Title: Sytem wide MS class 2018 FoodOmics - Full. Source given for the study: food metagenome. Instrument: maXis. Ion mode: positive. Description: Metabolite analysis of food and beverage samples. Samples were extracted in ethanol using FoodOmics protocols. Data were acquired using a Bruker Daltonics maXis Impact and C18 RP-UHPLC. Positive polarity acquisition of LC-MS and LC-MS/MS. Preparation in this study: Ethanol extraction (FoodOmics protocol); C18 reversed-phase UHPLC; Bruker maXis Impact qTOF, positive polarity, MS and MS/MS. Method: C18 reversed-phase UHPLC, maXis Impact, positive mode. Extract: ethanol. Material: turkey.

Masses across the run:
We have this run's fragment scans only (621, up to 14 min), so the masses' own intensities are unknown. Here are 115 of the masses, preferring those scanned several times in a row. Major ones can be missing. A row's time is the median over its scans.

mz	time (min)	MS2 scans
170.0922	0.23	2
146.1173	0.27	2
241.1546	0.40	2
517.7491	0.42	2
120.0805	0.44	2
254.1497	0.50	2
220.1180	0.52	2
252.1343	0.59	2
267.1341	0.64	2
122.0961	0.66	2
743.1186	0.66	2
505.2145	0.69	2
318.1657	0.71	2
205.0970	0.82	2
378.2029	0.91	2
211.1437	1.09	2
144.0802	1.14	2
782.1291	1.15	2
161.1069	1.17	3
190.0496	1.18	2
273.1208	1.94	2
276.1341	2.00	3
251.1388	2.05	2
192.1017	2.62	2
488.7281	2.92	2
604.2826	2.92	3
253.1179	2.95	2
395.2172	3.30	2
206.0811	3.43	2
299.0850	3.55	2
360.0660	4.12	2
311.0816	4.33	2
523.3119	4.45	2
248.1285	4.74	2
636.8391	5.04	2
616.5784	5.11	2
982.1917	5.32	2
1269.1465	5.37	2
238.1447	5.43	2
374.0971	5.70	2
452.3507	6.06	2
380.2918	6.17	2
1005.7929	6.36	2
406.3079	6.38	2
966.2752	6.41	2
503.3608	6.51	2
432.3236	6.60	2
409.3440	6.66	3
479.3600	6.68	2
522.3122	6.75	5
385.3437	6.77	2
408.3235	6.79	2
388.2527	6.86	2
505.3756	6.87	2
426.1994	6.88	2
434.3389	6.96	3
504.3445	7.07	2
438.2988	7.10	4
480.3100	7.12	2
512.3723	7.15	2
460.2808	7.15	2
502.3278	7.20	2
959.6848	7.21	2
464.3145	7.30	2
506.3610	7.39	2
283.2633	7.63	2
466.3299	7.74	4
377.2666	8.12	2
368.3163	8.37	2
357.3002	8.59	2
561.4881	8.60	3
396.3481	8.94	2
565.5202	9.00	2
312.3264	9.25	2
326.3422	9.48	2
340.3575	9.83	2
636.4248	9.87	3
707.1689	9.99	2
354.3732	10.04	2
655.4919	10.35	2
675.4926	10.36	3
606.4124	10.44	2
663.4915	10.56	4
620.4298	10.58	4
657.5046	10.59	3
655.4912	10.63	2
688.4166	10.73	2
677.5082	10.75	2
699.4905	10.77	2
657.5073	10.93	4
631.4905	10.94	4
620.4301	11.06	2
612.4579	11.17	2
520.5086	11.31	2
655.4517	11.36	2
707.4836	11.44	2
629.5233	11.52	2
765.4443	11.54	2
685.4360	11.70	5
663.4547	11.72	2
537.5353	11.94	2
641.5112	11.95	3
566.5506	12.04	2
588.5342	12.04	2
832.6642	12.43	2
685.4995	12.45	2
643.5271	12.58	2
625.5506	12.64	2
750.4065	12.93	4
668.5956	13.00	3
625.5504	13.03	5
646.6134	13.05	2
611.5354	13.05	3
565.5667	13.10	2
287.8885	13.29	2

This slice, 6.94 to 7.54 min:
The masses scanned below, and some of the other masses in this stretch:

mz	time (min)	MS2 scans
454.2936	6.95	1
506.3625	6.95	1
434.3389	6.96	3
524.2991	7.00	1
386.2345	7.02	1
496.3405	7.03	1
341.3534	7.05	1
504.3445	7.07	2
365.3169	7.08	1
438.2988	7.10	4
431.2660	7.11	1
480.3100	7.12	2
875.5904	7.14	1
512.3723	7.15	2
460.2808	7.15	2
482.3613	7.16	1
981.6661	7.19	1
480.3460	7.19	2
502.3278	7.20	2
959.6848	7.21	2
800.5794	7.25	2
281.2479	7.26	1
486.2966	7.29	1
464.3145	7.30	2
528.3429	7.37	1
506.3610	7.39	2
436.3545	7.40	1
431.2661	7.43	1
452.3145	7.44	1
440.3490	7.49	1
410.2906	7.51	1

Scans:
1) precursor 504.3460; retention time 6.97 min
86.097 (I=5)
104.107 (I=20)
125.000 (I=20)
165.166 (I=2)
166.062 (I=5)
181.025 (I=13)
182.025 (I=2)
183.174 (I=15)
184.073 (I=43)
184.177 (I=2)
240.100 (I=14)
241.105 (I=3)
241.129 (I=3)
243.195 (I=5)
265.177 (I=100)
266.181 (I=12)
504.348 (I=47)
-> Ion formula C26H51NO6P+; adduct and structure open. Class: Glycerophospholipids.
Peaks: 504.348 = C26H51NO6P+ (precursor); 243.195 = C14H27O3+; 240.100 = C8H19NO5P+; 184.073 = C5H15NO4P+; 183.174 = C12H23O+; 181.025 = C5H10O5P+; 166.062 = C5H13NO3P+; 125.000 = C2H6O4P+; 104.107 = C5H14NO+; 86.097 = C5H12N+

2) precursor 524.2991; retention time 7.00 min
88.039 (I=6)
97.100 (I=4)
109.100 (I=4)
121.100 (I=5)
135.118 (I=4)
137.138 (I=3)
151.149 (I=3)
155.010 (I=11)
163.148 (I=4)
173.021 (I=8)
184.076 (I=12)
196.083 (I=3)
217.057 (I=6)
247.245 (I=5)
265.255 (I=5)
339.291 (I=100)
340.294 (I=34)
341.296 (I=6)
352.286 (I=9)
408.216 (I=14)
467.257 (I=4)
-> A weak lead: LPS 18:1, C24H46NO9P, [M+H]+.
Peaks: 408.216 = C18H35NO7P+; 352.286 = C21H38NO3+; 339.291 = C21H39O3+; 184.076 = C12H10NO+; 173.021 = C3H10O6P+; 163.148 = C12H19+; 155.010 = C3H8O5P+; 88.039 = C3H6NO2+

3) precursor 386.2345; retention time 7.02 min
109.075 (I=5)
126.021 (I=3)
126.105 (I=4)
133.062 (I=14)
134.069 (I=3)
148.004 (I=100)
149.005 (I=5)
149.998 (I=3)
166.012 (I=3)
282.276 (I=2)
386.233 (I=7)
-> [M+Na]+ of C18H37NO4S; probably Tau-C16:0, CCCCCCCCCCCCCCCC(=O)NCCS(=O)(=O)O or a near isomer. Class: Fatty Acyls.
Structure candidates for C18H37NO4S [M+Na]+, most likely first: Tau-C16:0, CCCCCCCCCCCCCCCC(=O)NCCS(=O)(=O)O 50%; none of these 50%

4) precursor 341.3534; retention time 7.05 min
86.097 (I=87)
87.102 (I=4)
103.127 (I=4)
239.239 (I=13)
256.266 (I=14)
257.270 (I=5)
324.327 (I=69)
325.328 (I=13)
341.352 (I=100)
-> C21H45N2O+; most likely C21H44N2O as [M+H]+. No structure assigned. Class: Fatty Acyls.
Structure candidates for C21H44N2O [M+H]+, most likely first: N-(5-aminopentyl)hexadecanamide, CCCCCCCCCCCCCCCC(=O)NCCCCCN (in silico) 11%; none of these 89%
Peaks: 341.352 = C21H45N2O+ (precursor); 324.327 = C21H42NO+; 86.097 = C5H12N+

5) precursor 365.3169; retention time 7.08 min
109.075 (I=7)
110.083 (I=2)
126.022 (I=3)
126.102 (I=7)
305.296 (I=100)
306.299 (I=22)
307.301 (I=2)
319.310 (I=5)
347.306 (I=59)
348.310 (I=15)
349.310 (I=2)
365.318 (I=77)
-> C22H41N2O2+; most likely C22H40N2O2 as [M+H]+. No structure assigned.
Peaks: 365.318 = C22H41N2O2+ (precursor); 347.306 = C22H39N2O+; 319.310 = C21H39N2+; 305.296 = C20H37N2+; 109.075 = C6H9N2+

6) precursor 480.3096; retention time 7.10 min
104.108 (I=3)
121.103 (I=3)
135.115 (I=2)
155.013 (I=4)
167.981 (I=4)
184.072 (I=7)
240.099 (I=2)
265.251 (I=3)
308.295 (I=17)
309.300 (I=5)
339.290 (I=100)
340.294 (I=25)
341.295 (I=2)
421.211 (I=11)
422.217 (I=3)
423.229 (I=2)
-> Ion formula C23H47NO7P+; adduct and structure open. Class: Glycerophospholipids.
Peaks: 339.290 = C21H39O3+; 308.295 = C20H38NO+

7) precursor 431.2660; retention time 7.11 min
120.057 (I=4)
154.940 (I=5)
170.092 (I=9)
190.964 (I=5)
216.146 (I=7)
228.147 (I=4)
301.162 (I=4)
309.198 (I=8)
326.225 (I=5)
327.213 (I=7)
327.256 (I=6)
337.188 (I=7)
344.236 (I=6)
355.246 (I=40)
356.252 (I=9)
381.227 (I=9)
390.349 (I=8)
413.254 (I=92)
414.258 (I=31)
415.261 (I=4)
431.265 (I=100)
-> Mass differences fit H2O to 413.254. Small ions: 170.092 C7H12N3O2+.

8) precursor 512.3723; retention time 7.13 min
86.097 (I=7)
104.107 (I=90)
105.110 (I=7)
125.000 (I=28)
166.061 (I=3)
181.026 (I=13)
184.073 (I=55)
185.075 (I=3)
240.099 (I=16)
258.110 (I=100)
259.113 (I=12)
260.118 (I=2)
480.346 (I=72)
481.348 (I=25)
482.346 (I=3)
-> C25H55NO7P+; most likely C25H54NO7P as [M+H]+. No structure assigned. Class: Glycerophospholipids.
Structure candidates for C25H54NO7P [M+H]+, most likely first: 1-O-(2-methoxyhexadecyl)-glycerol-3-phosphocholine, CCCCCCCCCCCCCCC(COCC(O)COP(=O)([O-])OCC[N+](C)(C)C)OC 23%; CCCCCCCCCCCCCCCC(OC)OCC(O)COP(=O)([O-])OCC[N+](C)(C)C (in silico) 13%; none of these 64%
Peaks: 480.346 = C24H51NO6P+; 258.110 = C8H21NO6P+; 240.099 = C8H19NO5P+; 184.073 = C5H15NO4P+; 181.026 = C5H10O5P+; 125.000 = C2H6O4P+; 104.107 = C5H14NO+; 86.097 = C5H12N+

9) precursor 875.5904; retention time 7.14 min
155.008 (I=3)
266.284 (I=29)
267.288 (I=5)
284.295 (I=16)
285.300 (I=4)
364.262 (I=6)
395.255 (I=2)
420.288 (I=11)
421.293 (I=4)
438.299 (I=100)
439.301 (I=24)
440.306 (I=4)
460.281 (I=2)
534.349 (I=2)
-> Ion formula probably C42H89N2O12P2+.
Peaks: 284.295 = C18H38NO+; 266.284 = C18H36N+

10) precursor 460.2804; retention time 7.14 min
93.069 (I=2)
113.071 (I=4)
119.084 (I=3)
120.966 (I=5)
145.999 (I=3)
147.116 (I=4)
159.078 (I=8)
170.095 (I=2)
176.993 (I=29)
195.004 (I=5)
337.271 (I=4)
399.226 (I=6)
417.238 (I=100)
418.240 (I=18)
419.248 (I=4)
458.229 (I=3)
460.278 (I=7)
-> A weak lead: LPE O-16:1, C21H44NO6P, [M+Na]+.
Peaks: 460.278 = C21H44NNaO6P+ (precursor); 417.238 = C19H39NaO6P+; 399.226 = C19H37NaO5P+; 337.271 = C19H38NaO3+; 195.004 = C3H9NaO6P+; 176.993 = C3H7NaO5P+

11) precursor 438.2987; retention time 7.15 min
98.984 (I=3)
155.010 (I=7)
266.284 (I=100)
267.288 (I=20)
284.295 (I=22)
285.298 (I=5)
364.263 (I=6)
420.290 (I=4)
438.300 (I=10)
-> Comes out with scan 10, and together they fit one molecule, C21H44NO6P, as [M+Na]+ there and [M+H]+ here. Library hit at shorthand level: LPE O-16:1 | C21H44NO6P | [M+H]+. The chain is known only by its carbons and double bonds. Belongs to ether lysophosphatidylethanolamine.
Peaks: 438.300 = C21H45NO6P+ (precursor); 284.295 = C18H38NO+; 266.284 = C18H36N+; 155.010 = C3H8O5P+; 98.984 = H4O4P+

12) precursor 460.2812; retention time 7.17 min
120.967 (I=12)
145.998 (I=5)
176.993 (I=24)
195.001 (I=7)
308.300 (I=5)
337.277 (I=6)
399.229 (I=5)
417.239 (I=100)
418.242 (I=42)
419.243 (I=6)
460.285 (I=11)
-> Elutes with scan 11, and together they fit one molecule, C21H44NO6P, as [M+H]+ there and [M+Na]+ here. A weak lead: LPE O-16:1, C21H44NO6P, [M+Na]+.
Peaks: 460.285 = C21H44NNaO6P+ (precursor); 417.239 = C19H39NaO6P+; 399.229 = C19H37NaO5P+; 176.993 = C3H7NaO5P+; 145.998 = C2H6NNaO3P+

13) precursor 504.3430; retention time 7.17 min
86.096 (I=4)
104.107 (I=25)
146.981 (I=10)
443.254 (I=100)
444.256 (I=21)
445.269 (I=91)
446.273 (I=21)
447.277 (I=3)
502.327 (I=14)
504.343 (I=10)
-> Ion formula C24H52NNaO6P+; adduct and structure open.

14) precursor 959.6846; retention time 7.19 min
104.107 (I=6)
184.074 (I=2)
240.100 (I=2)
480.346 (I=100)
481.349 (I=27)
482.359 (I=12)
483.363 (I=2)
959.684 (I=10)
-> Ion formula probably C48H101N2O12P2+.
Peaks: 959.684 = C48H101N2O12P2+ (precursor); 482.359 = C24H53NO6P+; 104.107 = C5H14NO+

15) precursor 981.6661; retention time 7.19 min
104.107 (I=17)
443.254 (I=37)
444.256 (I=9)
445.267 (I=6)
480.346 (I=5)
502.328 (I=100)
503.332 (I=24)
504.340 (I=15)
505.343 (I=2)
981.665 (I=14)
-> Likely the lipid LPC O-16:1 (C24H50NO6P, [2M+Na]+). This ion alone may not settle the call.
Peaks: 981.665 = C48H100N2NaO12P2+ (precursor); 104.107 = C5H14NO+

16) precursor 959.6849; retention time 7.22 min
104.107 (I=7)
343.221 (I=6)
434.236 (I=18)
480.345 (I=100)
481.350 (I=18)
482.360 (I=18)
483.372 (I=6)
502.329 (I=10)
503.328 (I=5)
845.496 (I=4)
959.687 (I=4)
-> Elutes with scan 15, and the two masses fit one molecule, C24H50NO6P, as [2M+Na]+ there and [2M+H]+ here. That would make the ion C48H101N2O12P2+.
Peaks: 959.687 = C48H101N2O12P2+ (precursor); 343.221 = C17H31N2O5+; 104.107 = C5H14NO+

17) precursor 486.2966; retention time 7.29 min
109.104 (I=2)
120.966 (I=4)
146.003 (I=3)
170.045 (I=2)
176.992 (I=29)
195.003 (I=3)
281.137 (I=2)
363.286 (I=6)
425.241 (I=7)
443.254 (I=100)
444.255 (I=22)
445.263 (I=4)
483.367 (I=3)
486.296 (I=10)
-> Likely the lipid LPE O-18:2 (C23H46NO6P, [M+Na]+).
Peaks: 486.296 = C23H46NNaO6P+ (precursor); 443.254 = C21H41NaO6P+; 425.241 = C21H39NaO5P+; 363.286 = C21H40NaO3+; 176.992 = C3H7NaO5P+

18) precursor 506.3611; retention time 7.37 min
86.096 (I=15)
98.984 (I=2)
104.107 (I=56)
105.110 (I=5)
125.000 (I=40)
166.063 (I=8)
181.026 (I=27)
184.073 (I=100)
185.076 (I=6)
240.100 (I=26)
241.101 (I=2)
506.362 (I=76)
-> A weak lead: LPC O-18:2, C26H52NO6P, [M+H]+.
Peaks: 506.362 = C26H53NO6P+ (precursor); 240.100 = C8H19NO5P+; 184.073 = C5H15NO4P+; 181.026 = C5H10O5P+; 166.063 = C5H13NO3P+; 125.000 = C2H6O4P+; 104.107 = C5H14NO+; 86.096 = C5H12N+

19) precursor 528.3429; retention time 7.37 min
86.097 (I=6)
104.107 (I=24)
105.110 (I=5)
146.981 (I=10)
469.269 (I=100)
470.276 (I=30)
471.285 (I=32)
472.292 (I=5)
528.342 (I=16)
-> Appears at about the same time as scan 18, and together they fit one molecule, C26H52NO6P, as [M+H]+ there and [M+Na]+ here. Likely the lipid LPC O-18:2 (C26H52NO6P, [M+Na]+).
Peaks: 528.342 = C26H52NNaO6P+ (precursor); 471.285 = C23H45NaO6P+; 469.269 = C23H43NaO6P+; 146.981 = C2H5NaO4P+; 104.107 = C5H14NO+; 86.097 = C5H12N+

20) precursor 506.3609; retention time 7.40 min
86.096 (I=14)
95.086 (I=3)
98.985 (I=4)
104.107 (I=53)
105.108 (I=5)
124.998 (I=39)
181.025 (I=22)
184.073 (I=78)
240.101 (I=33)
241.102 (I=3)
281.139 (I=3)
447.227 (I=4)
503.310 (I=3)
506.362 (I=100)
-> Comes out with scan 19, and the two masses fit one molecule, C26H52NO6P, as [M+Na]+ there and [M+H]+ here. A weak lead: LPC O-18:2, C26H52NO6P, [M+H]+.
Peaks: 506.362 = C26H53NO6P+ (precursor); 184.073 = C5H15NO4P+; 181.025 = C5H10O5P+; 104.107 = C5H14NO+; 98.985 = H4O4P+; 95.086 = C7H11+; 86.096 = C5H12N+

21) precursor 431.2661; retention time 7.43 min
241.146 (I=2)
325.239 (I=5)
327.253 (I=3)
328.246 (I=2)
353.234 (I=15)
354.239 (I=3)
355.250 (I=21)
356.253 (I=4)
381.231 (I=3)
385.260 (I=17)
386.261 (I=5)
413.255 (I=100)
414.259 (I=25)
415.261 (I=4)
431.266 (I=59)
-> Ion formula probably C23H35N4O4+.
Peaks: 431.266 = C23H35N4O4+ (precursor); 413.255 = C23H33N4O3+; 385.260 = C22H33N4O2+; 355.250 = C21H31N4O+; 353.234 = C21H29N4O+

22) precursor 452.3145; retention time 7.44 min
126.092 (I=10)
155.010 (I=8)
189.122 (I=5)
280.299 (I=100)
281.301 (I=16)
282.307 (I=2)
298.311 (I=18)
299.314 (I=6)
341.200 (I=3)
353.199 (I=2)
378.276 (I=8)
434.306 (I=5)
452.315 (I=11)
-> A weak lead: LPE O-17:1, C22H46NO6P, [M+H]+.
Peaks: 452.315 = C22H47NO6P+ (precursor); 378.276 = C19H41NO4P+; 298.311 = C19H40NO+; 280.299 = C19H38N+; 155.010 = C3H8O5P+; 126.092 = C7H12NO+

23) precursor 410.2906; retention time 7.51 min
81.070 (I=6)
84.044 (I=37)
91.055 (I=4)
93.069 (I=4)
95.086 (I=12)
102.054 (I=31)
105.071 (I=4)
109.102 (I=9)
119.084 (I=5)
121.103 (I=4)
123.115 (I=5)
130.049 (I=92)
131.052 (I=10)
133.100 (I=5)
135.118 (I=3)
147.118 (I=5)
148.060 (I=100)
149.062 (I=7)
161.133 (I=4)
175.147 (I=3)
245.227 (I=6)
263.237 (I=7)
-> C23H40NO5+; most likely C23H39NO5 as [M+H]+. No structure assigned. Class: Carboxylic acids and derivatives.
Peaks: 263.237 = C18H31O+; 245.227 = C18H29+; 161.133 = C12H17+; 148.060 = C5H10NO4+; 147.118 = C11H15+; 130.049 = C5H8NO3+; 109.102 = C8H13+; 102.054 = C4H8NO2+; 95.086 = C7H11+; 84.044 = C4H6NO+; 81.070 = C6H9+

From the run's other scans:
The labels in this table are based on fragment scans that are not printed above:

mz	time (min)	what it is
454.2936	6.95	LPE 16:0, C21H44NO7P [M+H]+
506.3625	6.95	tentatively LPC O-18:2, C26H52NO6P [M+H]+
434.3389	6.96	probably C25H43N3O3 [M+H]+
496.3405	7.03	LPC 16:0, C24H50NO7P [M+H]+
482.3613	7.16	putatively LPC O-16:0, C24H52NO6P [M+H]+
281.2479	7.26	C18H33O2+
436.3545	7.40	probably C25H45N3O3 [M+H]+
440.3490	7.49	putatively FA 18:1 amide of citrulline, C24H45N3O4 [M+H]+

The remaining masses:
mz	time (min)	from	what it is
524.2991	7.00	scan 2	tentatively LPS 18:1, C24H46NO9P [M+H]+
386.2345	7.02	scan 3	likely Tau-C16:0 or an isomer, C18H37NO4S [M+Na]+
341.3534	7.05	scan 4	probably C21H44N2O [M+H]+
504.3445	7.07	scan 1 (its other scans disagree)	C26H51NO6P+
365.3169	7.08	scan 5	probably C22H40N2O2 [M+H]+
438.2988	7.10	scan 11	putatively LPE O-16:1, C21H44NO6P [M+H]+
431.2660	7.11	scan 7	unassigned
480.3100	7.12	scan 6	C23H47NO7P+
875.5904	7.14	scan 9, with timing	probably [2M+H]+ of the molecule that gives 438.2988 (putatively LPE O-16:1)
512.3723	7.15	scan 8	probably C25H54NO7P [M+H]+
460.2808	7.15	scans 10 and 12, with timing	probably [M+Na]+ of the molecule that gives 438.2988 (putatively LPE O-16:1)
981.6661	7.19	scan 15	likely LPC O-16:1, C24H50NO6P [2M+Na]+
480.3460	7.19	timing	probably [M+H]+ of the molecule that gives 981.6661 (likely LPC O-16:1)
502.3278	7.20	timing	probably [M+Na]+ of the molecule that gives 981.6661 (likely LPC O-16:1)
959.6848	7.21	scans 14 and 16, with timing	probably [2M+H]+ of the molecule that gives 981.6661 (likely LPC O-16:1)
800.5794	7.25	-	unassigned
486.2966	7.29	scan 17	likely LPE O-18:2, C23H46NO6P [M+Na]+
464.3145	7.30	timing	probably [M+H]+ of the molecule that gives 486.2966 (likely LPE O-18:2)
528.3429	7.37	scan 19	likely LPC O-18:2, C26H52NO6P [M+Na]+
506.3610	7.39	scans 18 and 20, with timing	probably [M+H]+ of the molecule that gives 528.3429 (likely LPC O-18:2)
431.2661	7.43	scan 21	tentatively C23H35N4O4+
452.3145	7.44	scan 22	tentatively LPE O-17:1, C22H46NO6P [M+H]+
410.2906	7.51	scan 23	probably C23H39NO5 [M+H]+

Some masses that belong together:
- At 7.10 min, 3 masses probably come from one molecule, putatively LPE O-16:1 (C21H44NO6P): 438.2988 [M+H]+, 460.2808 [M+Na]+ and 875.5904 [2M+H]+.
- At 7.19 min, 4 masses probably come from one molecule, likely LPC O-16:1 (C24H50NO6P): 981.6661 [2M+Na]+, 480.3460 [M+H]+, 502.3278 [M+Na]+ and 959.6848 [2M+H]+.
- At 7.29 min, 2 masses probably come from one molecule, likely LPE O-18:2 (C23H46NO6P): 486.2966 [M+Na]+ and 464.3145 [M+H]+.
- At 7.37 min, 2 masses probably come from one molecule, likely LPC O-18:2 (C26H52NO6P): 528.3429 [M+Na]+ and 506.3610 [M+H]+.